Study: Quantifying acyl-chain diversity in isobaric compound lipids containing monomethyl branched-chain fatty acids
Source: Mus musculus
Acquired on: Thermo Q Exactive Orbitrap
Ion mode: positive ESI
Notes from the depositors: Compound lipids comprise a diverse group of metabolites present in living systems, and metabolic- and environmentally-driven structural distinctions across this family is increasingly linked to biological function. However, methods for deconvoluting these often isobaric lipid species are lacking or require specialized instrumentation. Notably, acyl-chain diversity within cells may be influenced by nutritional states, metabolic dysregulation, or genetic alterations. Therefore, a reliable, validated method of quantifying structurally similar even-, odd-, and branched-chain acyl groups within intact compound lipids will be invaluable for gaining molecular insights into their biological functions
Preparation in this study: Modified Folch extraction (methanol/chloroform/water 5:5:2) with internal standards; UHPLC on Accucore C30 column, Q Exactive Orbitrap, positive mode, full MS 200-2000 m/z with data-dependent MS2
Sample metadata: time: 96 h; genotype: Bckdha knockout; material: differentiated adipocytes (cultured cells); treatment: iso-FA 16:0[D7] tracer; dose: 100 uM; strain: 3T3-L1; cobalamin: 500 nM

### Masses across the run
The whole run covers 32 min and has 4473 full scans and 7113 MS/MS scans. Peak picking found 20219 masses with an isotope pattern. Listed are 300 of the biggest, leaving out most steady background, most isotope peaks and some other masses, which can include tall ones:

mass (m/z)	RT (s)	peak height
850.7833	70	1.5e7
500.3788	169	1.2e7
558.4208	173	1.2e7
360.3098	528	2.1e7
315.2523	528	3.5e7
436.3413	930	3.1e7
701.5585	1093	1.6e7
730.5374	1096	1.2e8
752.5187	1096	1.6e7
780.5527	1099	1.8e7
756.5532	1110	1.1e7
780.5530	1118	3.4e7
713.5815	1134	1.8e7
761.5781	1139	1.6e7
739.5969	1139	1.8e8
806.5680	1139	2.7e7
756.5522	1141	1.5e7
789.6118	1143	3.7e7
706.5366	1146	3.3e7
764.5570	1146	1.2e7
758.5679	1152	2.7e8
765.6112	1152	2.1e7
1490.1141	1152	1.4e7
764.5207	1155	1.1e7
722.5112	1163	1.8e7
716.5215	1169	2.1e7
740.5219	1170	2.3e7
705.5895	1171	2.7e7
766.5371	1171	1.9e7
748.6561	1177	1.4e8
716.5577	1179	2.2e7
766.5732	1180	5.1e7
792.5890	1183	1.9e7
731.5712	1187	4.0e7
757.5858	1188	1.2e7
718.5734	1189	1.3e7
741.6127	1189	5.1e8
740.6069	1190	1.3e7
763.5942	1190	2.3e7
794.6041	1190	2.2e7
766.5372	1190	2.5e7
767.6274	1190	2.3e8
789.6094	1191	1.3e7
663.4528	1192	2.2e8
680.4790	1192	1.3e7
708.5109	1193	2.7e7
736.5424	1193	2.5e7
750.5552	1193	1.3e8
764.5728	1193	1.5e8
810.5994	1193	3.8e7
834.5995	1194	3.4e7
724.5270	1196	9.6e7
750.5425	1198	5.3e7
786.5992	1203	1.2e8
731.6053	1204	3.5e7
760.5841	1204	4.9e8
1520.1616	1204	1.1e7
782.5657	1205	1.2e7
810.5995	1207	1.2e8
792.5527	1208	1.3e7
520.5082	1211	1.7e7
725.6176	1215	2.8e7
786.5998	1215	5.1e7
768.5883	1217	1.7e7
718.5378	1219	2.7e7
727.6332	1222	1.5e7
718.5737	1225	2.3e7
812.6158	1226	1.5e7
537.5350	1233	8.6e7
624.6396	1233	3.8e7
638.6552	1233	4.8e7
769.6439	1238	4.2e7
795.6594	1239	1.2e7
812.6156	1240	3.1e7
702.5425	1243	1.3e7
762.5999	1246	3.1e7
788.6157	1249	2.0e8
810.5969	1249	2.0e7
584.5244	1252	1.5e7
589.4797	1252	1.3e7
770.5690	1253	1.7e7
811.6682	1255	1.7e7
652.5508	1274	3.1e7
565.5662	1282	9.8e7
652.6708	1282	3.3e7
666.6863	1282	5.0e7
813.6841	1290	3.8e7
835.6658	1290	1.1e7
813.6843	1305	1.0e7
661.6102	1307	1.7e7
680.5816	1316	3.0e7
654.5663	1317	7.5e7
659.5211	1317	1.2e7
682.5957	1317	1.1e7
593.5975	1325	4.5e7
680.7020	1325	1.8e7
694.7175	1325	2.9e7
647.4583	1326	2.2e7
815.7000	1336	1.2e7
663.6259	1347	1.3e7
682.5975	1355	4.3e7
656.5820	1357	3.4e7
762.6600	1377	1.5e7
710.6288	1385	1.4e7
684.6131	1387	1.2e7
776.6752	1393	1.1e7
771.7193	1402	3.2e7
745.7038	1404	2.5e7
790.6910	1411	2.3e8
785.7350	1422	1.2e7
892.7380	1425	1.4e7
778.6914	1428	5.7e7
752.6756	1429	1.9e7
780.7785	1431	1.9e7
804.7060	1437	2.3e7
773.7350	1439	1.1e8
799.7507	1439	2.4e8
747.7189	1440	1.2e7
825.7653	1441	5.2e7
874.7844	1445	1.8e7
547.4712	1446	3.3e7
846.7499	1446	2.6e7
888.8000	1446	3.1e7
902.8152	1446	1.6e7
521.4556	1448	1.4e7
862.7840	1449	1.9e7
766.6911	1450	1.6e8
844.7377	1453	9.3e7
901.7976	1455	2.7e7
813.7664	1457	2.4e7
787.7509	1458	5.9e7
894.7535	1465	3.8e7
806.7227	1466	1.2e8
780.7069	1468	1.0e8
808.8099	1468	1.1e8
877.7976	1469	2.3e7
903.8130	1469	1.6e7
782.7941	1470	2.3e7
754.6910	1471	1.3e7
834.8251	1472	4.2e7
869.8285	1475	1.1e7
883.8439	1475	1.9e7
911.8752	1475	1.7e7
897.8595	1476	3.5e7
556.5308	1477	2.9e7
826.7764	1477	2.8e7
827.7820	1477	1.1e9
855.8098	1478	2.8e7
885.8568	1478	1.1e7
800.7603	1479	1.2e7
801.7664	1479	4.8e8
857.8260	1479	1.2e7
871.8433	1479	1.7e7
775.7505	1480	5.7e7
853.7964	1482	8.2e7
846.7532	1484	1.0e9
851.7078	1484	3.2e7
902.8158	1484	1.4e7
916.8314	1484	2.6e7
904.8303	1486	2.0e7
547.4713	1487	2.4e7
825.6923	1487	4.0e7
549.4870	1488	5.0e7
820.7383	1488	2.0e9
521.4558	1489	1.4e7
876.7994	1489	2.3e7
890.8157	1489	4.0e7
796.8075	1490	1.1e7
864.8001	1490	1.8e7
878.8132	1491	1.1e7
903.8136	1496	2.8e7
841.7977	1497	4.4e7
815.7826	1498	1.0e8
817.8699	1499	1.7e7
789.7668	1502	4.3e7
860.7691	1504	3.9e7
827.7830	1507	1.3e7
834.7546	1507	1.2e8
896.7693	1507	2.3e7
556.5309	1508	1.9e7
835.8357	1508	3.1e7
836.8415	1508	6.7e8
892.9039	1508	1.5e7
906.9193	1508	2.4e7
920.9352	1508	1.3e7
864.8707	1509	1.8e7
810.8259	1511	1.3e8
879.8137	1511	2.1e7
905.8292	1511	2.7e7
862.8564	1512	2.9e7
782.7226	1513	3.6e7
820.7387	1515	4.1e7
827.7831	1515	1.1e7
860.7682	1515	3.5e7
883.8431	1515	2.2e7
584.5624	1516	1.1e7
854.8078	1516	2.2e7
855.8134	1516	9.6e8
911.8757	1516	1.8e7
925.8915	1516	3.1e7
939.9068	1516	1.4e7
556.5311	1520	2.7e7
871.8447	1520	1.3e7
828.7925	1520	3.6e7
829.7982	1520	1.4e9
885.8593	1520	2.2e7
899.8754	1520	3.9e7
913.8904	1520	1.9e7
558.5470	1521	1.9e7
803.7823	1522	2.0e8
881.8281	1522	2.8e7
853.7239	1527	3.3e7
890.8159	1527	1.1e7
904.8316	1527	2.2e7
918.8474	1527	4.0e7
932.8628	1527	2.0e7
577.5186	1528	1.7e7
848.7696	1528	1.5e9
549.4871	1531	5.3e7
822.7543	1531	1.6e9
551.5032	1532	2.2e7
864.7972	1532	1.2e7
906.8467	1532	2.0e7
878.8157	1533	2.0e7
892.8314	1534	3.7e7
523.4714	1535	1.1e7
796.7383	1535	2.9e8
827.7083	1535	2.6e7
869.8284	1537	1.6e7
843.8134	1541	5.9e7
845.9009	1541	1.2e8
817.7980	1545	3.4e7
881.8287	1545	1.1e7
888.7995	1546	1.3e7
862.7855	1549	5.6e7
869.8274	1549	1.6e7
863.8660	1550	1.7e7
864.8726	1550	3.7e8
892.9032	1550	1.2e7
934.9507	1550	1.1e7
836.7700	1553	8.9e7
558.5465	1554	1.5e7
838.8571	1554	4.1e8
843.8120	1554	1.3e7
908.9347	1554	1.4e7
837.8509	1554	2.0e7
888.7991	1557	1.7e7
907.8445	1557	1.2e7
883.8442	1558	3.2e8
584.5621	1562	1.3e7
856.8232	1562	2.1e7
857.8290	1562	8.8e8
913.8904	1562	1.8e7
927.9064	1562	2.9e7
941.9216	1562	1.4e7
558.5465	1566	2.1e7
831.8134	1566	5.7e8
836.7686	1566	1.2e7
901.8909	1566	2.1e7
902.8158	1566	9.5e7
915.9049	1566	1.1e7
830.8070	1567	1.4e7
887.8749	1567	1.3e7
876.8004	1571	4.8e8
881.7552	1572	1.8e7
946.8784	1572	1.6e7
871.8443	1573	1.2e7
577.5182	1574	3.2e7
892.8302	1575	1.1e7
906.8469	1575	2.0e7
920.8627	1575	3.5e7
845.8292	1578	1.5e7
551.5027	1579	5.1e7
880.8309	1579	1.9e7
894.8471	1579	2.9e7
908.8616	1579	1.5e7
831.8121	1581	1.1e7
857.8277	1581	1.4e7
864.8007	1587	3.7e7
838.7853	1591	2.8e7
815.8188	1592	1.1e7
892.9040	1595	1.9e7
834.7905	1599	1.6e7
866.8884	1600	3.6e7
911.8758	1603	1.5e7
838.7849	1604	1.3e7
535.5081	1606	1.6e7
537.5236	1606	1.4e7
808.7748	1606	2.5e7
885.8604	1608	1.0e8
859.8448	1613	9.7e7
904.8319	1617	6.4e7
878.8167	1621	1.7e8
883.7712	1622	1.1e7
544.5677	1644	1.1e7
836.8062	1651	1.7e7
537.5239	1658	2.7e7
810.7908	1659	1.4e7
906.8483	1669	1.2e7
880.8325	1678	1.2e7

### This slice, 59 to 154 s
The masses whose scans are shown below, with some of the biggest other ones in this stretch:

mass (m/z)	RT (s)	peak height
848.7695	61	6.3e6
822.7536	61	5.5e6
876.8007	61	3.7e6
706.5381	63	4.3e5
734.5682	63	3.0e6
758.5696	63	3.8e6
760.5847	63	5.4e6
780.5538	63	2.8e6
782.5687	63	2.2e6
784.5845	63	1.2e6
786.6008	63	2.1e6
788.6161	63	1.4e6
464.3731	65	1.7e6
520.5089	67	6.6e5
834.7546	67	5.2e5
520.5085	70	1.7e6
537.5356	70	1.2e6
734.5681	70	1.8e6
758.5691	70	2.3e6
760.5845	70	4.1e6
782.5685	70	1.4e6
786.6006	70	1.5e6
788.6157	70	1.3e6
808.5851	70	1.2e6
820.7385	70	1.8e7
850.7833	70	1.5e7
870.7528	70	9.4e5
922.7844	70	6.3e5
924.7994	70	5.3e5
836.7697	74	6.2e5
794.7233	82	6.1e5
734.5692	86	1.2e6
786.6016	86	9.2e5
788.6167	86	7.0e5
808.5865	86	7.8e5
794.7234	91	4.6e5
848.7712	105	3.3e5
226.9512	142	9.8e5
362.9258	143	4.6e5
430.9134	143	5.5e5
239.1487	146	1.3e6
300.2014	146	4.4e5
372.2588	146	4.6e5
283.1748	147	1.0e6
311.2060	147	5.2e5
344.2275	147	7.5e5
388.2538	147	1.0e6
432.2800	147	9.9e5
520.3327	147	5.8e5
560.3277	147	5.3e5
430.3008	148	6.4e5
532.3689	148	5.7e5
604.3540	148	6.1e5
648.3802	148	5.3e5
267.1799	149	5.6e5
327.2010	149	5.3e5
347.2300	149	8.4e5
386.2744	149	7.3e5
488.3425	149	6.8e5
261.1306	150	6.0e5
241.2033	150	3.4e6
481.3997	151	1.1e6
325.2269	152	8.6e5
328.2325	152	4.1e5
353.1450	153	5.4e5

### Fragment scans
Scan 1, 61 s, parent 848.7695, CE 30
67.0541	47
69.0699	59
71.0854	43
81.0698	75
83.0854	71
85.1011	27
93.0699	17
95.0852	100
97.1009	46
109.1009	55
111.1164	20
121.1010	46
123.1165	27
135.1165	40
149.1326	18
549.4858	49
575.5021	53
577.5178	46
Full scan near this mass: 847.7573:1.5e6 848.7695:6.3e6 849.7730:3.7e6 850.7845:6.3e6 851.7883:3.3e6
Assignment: Lipid: TG 50:2 (C53H98O6, [M+NH4]+).
Annotated peaks: 67.0541 C5H7+ | 69.0699 C5H9+ | 71.0854 C5H11+ | 81.0698 C6H9+ | 83.0854 C6H11+ | 85.1011 C6H13+ | 93.0699 C7H9+ | 95.0852 C7H11+ | 97.1009 C7H13+ | 109.1009 C8H13+ | 111.1164 C8H15+ | 121.1010 C9H13+ | 123.1165 C9H15+ | 135.1165 C10H15+ | 149.1326 C11H17+ | 549.4858 C35H65O4+ | 575.5021 C37H67O4+ | 577.5178 C37H69O4+

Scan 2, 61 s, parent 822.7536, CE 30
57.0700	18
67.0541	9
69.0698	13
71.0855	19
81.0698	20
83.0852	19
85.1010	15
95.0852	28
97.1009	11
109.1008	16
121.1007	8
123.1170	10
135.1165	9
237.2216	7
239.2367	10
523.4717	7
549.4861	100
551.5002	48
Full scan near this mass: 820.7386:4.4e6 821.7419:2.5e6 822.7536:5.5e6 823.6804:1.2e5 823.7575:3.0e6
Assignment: triacylglycerol; TG 48:1; C51H96O6; [M+NH4]+. Only the total of carbons and double bonds is known.
Annotated peaks: 57.0700 C4H9+ | 67.0541 C5H7+ | 69.0698 C5H9+ | 71.0855 C5H11+ | 81.0698 C6H9+ | 83.0852 C6H11+ | 85.1010 C6H13+ | 95.0852 C7H11+ | 97.1009 C7H13+ | 109.1008 C8H13+ | 121.1007 C9H13+ | 123.1170 C9H15+ | 135.1165 C10H15+ | 237.2216 C16H29O+ | 239.2367 C16H31O+ | 523.4717 C33H63O4+ | 549.4861 C35H65O4+ | 551.5002 C35H67O4+

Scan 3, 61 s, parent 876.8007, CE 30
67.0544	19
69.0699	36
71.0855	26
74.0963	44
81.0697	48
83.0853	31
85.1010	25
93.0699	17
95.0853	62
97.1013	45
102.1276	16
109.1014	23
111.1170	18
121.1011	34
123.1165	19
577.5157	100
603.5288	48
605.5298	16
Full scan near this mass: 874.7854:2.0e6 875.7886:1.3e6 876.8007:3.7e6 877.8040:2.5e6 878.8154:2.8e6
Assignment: The ion is C55H106NO6+. Likely class: Glycerolipids.
Annotated peaks: 67.0544 C5H7+ | 69.0699 C5H9+ | 71.0855 C5H11+ | 81.0697 C6H9+ | 83.0853 C6H11+ | 85.1010 C6H13+ | 93.0699 C7H9+ | 95.0853 C7H11+ | 97.1013 C7H13+ | 109.1014 C8H13+ | 111.1170 C8H15+ | 121.1011 C9H13+ | 123.1165 C9H15+ | 577.5157 C37H69O4+

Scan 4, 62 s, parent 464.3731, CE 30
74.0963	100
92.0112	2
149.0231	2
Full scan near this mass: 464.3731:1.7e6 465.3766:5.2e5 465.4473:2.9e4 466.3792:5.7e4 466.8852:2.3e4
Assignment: Best ion formula, uncertain: C28H50NO4+.
Annotated peaks: 74.0963 C4H12N+

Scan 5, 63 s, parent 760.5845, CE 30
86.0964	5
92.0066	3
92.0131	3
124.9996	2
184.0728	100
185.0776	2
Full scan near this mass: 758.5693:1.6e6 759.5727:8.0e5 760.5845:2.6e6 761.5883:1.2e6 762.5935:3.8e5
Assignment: [M+H]+ of PC 34:1, C42H82NO8P (rule-based lipid annotation). Sum composition; the individual chains are not resolved.
Annotated peaks: 86.0964 C5H12N+ | 184.0728 C5H15NO4P+

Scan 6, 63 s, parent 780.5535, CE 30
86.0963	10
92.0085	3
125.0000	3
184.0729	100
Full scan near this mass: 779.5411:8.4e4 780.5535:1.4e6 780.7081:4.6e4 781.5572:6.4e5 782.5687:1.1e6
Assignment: C44H79NO8P+; most likely C44H78NO8P as [M+H]+. No structure assigned. Likely class: Glycerophospholipids.
Annotated peaks: 86.0963 C5H12N+ | 184.0729 C5H15NO4P+

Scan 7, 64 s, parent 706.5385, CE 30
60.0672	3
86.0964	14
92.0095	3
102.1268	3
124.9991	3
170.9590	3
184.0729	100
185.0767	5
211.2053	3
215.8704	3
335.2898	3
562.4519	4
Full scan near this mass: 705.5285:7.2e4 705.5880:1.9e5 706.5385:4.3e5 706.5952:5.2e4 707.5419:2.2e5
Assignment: Level 3: PC 30:0 | C38H76NO8P | [M+H]+.
Annotated peaks: 86.0964 C5H12N+ | 184.0729 C5H15NO4P+

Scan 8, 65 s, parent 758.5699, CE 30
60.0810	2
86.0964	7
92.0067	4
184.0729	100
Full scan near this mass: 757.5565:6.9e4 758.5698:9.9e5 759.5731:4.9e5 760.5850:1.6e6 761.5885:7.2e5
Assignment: Level 3: PC 34:2 | C42H80NO8P | [M+H]+. Only the total of carbons and double bonds is known.
Annotated peaks: 86.0964 C5H12N+ | 184.0729 C5H15NO4P+

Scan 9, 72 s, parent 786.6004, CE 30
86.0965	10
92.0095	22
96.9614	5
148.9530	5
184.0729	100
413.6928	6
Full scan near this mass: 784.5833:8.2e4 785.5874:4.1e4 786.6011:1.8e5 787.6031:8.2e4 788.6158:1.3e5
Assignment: Level 3: PC 36:2 | C44H84NO8P | [M+H]+.
Annotated peaks: 86.0965 C5H12N+ | 184.0729 C5H15NO4P+

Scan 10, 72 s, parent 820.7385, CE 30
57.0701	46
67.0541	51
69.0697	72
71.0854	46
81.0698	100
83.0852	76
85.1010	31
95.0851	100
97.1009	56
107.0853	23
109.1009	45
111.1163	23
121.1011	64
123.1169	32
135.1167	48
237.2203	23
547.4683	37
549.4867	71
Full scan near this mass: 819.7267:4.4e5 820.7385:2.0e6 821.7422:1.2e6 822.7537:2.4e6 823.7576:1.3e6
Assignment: Level 3: TG 48:2 | C51H94O6 | [M+NH4]+. Only the total of carbons and double bonds is known.
Annotated peaks: 57.0701 C4H9+ | 67.0541 C5H7+ | 69.0697 C5H9+ | 71.0854 C5H11+ | 81.0698 C6H9+ | 83.0852 C6H11+ | 85.1010 C6H13+ | 95.0851 C7H11+ | 97.1009 C7H13+ | 107.0853 C8H11+ | 109.1009 C8H13+ | 111.1163 C8H15+ | 121.1011 C9H13+ | 123.1169 C9H15+ | 135.1167 C10H15+ | 237.2203 C16H29O+ | 549.4867 C35H65O4+

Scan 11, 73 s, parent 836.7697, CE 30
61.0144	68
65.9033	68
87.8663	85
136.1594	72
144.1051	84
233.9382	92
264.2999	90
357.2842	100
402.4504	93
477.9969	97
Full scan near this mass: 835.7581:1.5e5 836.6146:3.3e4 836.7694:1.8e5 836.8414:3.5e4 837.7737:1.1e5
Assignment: Best ion formula, uncertain: C52H102NO6+. Much of the strong signal is not assigned to this ion.

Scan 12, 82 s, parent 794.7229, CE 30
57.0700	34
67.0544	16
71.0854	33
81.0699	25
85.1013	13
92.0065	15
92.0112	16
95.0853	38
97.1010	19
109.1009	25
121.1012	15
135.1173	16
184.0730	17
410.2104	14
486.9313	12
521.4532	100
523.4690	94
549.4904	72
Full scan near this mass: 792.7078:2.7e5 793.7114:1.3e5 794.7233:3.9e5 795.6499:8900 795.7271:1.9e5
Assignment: Best ion formula, uncertain: C49H96NO6+.
Annotated peaks: 57.0700 C4H9+ | 67.0544 C5H7+ | 71.0854 C5H11+ | 81.0699 C6H9+ | 85.1013 C6H13+ | 95.0853 C7H11+ | 97.1010 C7H13+ | 109.1009 C8H13+ | 121.1012 C9H13+ | 135.1173 C10H15+ | 521.4532 C33H61O4+ | 523.4690 C33H63O4+

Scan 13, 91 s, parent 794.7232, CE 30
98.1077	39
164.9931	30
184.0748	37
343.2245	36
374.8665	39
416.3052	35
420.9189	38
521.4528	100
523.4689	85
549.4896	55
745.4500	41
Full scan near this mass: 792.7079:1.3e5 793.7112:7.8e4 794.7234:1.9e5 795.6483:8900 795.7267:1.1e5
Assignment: Level 4: C49H96NO6+.
Annotated peaks: 184.0748 C12H10NO+ | 523.4689 C33H63O4+

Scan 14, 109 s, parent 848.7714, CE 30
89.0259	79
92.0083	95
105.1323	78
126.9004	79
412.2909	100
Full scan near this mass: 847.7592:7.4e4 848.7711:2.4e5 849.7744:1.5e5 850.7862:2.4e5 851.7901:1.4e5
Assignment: The ion is C53H102NO6+. A better scan would help confirm this. Much of the strong signal is not assigned to this ion.

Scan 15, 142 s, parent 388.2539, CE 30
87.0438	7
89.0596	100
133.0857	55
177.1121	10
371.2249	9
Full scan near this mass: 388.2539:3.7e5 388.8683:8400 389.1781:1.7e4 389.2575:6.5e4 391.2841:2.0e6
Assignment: C16H34O9, seen as [M+NH4]+; assigned to Octaethylene glycol, OCCOCCOCCOCCOCCOCCOCCOCCO. Likely class: Organooxygen compounds.
Chance of each structure for C16H34O9 [M+NH4]+: Octaethylene glycol, OCCOCCOCCOCCOCCOCCOCCOCCO, p=91% | not listed, p=9%
Annotated peaks: 87.0438 C4H7O2+ | 89.0596 C4H9O2+ (*CCOCCO) | 133.0857 C6H13O3+ (*CCOCCOCCO) | 177.1121 C8H17O4+ (*CCOCCOCCOCCO)

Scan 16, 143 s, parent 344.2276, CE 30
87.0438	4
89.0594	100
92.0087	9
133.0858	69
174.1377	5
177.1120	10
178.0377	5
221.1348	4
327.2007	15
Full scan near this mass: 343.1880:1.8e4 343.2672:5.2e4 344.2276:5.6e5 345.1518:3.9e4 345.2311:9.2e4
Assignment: C14H30O8, seen as [M+NH4]+; assigned to heptaethylene glycol, OCCOCCOCCOCCOCCOCCOCCO. Likely class: Organooxygen compounds.
Chance of each structure for C14H30O8 [M+NH4]+: heptaethylene glycol, OCCOCCOCCOCCOCCOCCOCCO, p=95% | not listed, p=5%
Annotated peaks: 87.0438 C4H7O2+ | 89.0594 C4H9O2+ (*CCOCCO) | 133.0858 C6H13O3+ (*CCOCCOCCO) | 177.1120 C8H17O4+ (*CCOCCOCCOCCO) | 327.2007 C14H31O8+ loss of NH3

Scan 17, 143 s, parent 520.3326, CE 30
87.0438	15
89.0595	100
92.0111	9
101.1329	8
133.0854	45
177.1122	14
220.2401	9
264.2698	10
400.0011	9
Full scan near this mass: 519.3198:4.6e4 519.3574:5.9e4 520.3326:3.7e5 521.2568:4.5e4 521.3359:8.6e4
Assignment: C22H46O12, seen as [M+NH4]+; assigned to undecaethylene glycol, OCCOCCOCCOCCOCCOCCOCCOCCOCCOCCOCCO. Likely class: Organooxygen compounds.
Chance of each structure for C22H46O12 [M+NH4]+: undecaethylene glycol, OCCOCCOCCOCCOCCOCCOCCOCCOCCOCCOCCO, p=93% | not listed, p=7%
Annotated peaks: 87.0438 C4H7O2+ | 89.0595 C4H9O2+ (*CCOCCO) | 101.1329 C7H17+ | 133.0854 C6H13O3+ (*CCOCCOCCO) | 177.1122 C8H17O4+ (*CCOCCOCCOCCO)

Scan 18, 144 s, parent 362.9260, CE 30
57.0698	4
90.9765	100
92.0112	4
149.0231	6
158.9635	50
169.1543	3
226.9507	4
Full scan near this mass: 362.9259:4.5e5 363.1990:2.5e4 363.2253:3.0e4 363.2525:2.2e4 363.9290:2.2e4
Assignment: Reads as salt cluster ion.

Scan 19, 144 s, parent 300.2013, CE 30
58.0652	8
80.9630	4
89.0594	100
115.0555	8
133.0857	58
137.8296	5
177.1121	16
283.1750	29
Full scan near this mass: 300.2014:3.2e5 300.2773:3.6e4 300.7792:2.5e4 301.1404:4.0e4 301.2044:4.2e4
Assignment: C12H26O7, seen as [M+NH4]+; assigned to Hexaethylene glycol, OCCOCCOCCOCCOCCOCCO. Likely class: Organooxygen compounds.
Chance of each structure for C12H26O7 [M+NH4]+: Hexaethylene glycol, OCCOCCOCCOCCOCCOCCO, p=93% | not listed, p=7%
Annotated peaks: 89.0594 C4H9O2+ (*CCOCCO) | 133.0857 C6H13O3+ (*CCOCCOCCO) | 283.1750 C12H27O7+ loss of NH3

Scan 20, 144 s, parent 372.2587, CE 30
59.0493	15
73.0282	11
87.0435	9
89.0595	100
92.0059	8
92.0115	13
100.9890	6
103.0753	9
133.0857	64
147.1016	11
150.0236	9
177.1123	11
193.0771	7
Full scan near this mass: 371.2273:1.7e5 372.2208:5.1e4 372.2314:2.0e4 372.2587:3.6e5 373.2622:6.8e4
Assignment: C16H38NO8+; most likely C16H34O8 as [M+NH4]+. No structure assigned. Likely class: Organooxygen compounds.
Chance of each structure for C16H34O8 [M+NH4]+: COCCOCCOCCOCCOCCOCCOCCOC, p=8% | CC(O)COC(C)COCCOCCOCCOCCOCCO (in silico), p=6% | OCCCOCCOCCOCCOCCOCCOCCCO, p=4% | not listed, p=82%
Annotated peaks: 59.0493 C3H7O+ | 73.0282 C3H5O2+ | 87.0435 C4H7O2+ | 89.0595 C4H9O2+ | 103.0753 C5H11O2+ | 133.0857 C6H13O3+ | 147.1016 C7H15O3+ | 177.1123 C8H17O4+

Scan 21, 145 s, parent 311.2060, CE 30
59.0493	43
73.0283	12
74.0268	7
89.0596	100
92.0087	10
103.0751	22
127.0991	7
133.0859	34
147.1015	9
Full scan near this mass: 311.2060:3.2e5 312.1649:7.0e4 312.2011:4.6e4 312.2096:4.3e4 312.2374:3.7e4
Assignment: C14H31O7+; most likely C14H30O7 as [M+H]+. No structure assigned. Likely class: Organooxygen compounds.
Chance of each structure for C14H30O7 [M+H]+: CC(O)COC(C)COCCOCCOCCOCCO (in silico), p=8% | CC(CO)OCC(C)OCCOCCOCCOCCO (in silico), p=7% | CC(O)COCCOCCOCCOCCOCC(C)O (in silico), p=3% | not listed, p=82%
Annotated peaks: 59.0493 C3H7O+ | 73.0283 C3H5O2+ | 89.0596 C4H9O2+ | 103.0751 C5H11O2+ | 133.0859 C6H13O3+ | 147.1015 C7H15O3+

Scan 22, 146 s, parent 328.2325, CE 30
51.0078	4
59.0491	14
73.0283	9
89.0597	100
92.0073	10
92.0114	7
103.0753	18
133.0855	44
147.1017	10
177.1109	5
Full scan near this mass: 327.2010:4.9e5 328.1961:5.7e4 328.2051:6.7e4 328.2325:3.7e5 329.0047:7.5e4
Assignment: Elutes with scan 21, and the two masses fit one molecule, C14H30O7, as [M+H]+ there and [M+NH4]+ here. Tentatively COCCOCCOCCOCCOCCOCCOC (C14H30O7, [M+NH4]+). Likely class: Organooxygen compounds.
Chance of each structure for C14H30O7 [M+NH4]+: COCCOCCOCCOCCOCCOCCOC, p=58% | not listed, p=42%
Annotated peaks: 59.0491 C3H7O+ | 73.0283 C3H5O2+ | 89.0597 C4H9O2+ | 103.0753 C5H11O2+ | 133.0855 C6H13O3+ | 147.1017 C7H15O3+ | 177.1109 C8H17O4+

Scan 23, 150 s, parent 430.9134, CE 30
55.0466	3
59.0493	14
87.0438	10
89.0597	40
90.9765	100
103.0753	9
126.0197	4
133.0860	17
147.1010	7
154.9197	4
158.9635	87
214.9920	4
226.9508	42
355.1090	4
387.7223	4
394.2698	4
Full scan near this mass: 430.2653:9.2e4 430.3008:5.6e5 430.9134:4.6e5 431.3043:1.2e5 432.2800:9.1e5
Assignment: Reads as salt cluster ion.

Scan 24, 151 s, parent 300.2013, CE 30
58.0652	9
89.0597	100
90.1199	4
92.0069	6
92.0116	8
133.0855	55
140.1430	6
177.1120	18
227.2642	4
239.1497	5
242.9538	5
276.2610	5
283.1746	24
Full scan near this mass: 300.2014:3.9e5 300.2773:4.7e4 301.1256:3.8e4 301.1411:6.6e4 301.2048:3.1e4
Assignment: C12H26O7, seen as [M+NH4]+; assigned to Hexaethylene glycol, OCCOCCOCCOCCOCCOCCO. Likely class: Organooxygen compounds.
Chance of each structure for C12H26O7 [M+NH4]+: Hexaethylene glycol, OCCOCCOCCOCCOCCOCCO, p=92% | not listed, p=8%
Annotated peaks: 89.0597 C4H9O2+ (*CCOCCO) | 133.0855 C6H13O3+ (*CCOCCOCCO) | 283.1746 C12H27O7+ loss of NH3

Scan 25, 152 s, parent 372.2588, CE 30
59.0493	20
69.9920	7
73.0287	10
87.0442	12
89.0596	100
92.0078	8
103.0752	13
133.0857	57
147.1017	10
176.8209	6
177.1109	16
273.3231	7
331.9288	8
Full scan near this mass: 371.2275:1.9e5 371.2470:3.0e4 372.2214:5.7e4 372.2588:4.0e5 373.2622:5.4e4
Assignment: C16H38NO8+; most likely C16H34O8 as [M+NH4]+. No structure assigned.
Chance of each structure for C16H34O8 [M+NH4]+: COCCOCCOCCOCCOCCOCCOCCOC, p=8% | CC(O)COC(C)COCCOCCOCCOCCOCCO (in silico), p=6% | OCCCOCCOCCOCCOCCOCCOCCCO, p=4% | not listed, p=82%
Annotated peaks: 59.0493 C3H7O+ | 73.0287 C3H5O2+ | 87.0442 C4H7O2+ | 89.0596 C4H9O2+ | 103.0752 C5H11O2+ | 133.0857 C6H13O3+ | 147.1017 C7H15O3+ | 177.1109 C8H17O4+

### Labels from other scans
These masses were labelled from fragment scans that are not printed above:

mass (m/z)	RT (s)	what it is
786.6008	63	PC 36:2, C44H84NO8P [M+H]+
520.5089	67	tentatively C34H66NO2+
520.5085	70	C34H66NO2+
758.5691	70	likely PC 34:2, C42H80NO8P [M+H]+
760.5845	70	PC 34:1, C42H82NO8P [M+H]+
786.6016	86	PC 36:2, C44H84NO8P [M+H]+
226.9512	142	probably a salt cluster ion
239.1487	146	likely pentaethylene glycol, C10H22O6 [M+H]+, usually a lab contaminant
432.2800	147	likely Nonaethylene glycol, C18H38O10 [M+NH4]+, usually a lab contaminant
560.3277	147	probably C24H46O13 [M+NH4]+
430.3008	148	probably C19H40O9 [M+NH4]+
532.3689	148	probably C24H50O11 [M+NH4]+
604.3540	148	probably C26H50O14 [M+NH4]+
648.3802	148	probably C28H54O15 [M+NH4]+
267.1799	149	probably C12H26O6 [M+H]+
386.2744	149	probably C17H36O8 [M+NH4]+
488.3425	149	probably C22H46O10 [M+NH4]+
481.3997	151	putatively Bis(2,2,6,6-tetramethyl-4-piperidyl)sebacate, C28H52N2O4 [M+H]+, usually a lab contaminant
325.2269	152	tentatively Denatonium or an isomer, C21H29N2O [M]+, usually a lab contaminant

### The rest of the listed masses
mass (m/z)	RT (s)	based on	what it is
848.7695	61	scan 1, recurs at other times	TG 50:2, C53H98O6 [M+NH4]+ (perhaps background, or a peak's tail)
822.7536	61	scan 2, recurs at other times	TG 48:1, C51H96O6 [M+NH4]+ (perhaps background, or a peak's tail)
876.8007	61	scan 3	C55H106NO6+
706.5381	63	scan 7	PC 30:0, C38H76NO8P [M+H]+
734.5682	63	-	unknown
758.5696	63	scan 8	PC 34:2, C42H80NO8P [M+H]+
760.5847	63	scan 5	PC 34:1, C42H82NO8P [M+H]+
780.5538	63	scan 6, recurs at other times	probably C44H78NO8P [M+H]+ (perhaps background, or a peak's tail)
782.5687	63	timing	probably [M+Na]+ of the molecule that gives 760.5847 (PC 34:1)
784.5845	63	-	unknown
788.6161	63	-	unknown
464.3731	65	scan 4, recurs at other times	tentatively C28H50NO4+ (perhaps background, or a peak's tail)
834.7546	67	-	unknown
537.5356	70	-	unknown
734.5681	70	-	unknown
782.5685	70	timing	probably [M+Na]+ of the molecule that gives 760.5845 (PC 34:1)
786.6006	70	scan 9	PC 36:2, C44H84NO8P [M+H]+
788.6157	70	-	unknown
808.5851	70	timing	probably [M+Na]+ of the molecule that gives 786.6006 (PC 36:2)
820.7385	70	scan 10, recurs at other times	TG 48:2, C51H94O6 [M+NH4]+ (perhaps background, or a peak's tail)
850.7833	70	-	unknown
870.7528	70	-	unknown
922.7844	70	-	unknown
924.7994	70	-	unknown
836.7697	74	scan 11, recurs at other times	tentatively C52H102NO6+ (the spectrum may be mixed) (perhaps background, or a peak's tail)
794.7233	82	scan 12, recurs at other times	tentatively C49H96NO6+ (perhaps background, or a peak's tail)
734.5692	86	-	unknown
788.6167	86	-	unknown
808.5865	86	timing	probably [M+Na]+ of the molecule that gives 786.6016 (PC 36:2)
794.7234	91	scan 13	C49H96NO6+
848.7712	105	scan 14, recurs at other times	probably C53H102NO6+ (the spectrum may be mixed) (perhaps background, or a peak's tail)
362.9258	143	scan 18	probably a salt cluster ion
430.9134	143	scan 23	probably a salt cluster ion
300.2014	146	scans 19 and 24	Hexaethylene glycol, C12H26O7 [M+NH4]+, usually a lab contaminant
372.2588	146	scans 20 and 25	probably C16H34O8 [M+NH4]+
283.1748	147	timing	probably [M+H]+ of the molecule that gives 300.2014 (Hexaethylene glycol), usually a lab contaminant
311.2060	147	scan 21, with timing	probably [M+H]+ of the molecule that gives 328.2325 (tentatively COCCOCCOCCOCCOCCOCCOC), usually a lab contaminant
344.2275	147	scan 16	heptaethylene glycol, C14H30O8 [M+NH4]+, usually a lab contaminant
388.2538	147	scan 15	Octaethylene glycol, C16H34O9 [M+NH4]+, usually a lab contaminant
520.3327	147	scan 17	undecaethylene glycol, C22H46O12 [M+NH4]+, usually a lab contaminant
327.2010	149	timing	probably [M+H]+ of the molecule that gives 344.2275 (heptaethylene glycol), usually a lab contaminant
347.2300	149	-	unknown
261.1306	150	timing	probably [M+Na]+ of the molecule that gives 239.1487 (likely pentaethylene glycol), usually a lab contaminant
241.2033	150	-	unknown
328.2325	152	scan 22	tentatively COCCOCCOCCOCCOCCOCCOC, C14H30O7 [M+NH4]+, usually a lab contaminant
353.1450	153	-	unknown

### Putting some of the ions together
- At 63 s, 2 masses probably come from one molecule, PC 34:1 (C42H82NO8P): 760.5847 [M+H]+ and 782.5687 [M+Na]+.
- At 70 s, 2 masses probably come from one molecule, PC 36:2 (C44H84NO8P): 786.6006 [M+H]+ and 808.5851 [M+Na]+.
- At 70 s, 2 masses probably come from one molecule, PC 34:1 (C42H82NO8P): 760.5845 [M+H]+ and 782.5685 [M+Na]+.
- At 86 s, 2 masses probably come from one molecule, PC 36:2 (C44H84NO8P): 786.6016 [M+H]+ and 808.5865 [M+Na]+.
- At 146 s, 2 masses probably come from one molecule, Hexaethylene glycol (C12H26O7), usually a lab contaminant: 300.2014 [M+NH4]+ and 283.1748 [M+H]+.
- At 146 s, 2 masses probably come from one molecule, likely pentaethylene glycol (C10H22O6), usually a lab contaminant: 239.1487 [M+H]+ and 261.1306 [M+Na]+.
- At 147 s, 2 masses probably come from one molecule, heptaethylene glycol (C14H30O8), usually a lab contaminant: 344.2275 [M+NH4]+ and 327.2010 [M+H]+.
- At 152 s, 2 masses probably come from one molecule, tentatively COCCOCCOCCOCCOCCOCCOC (C14H30O7), usually a lab contaminant: 328.2325 [M+NH4]+ and 311.2060 [M+H]+.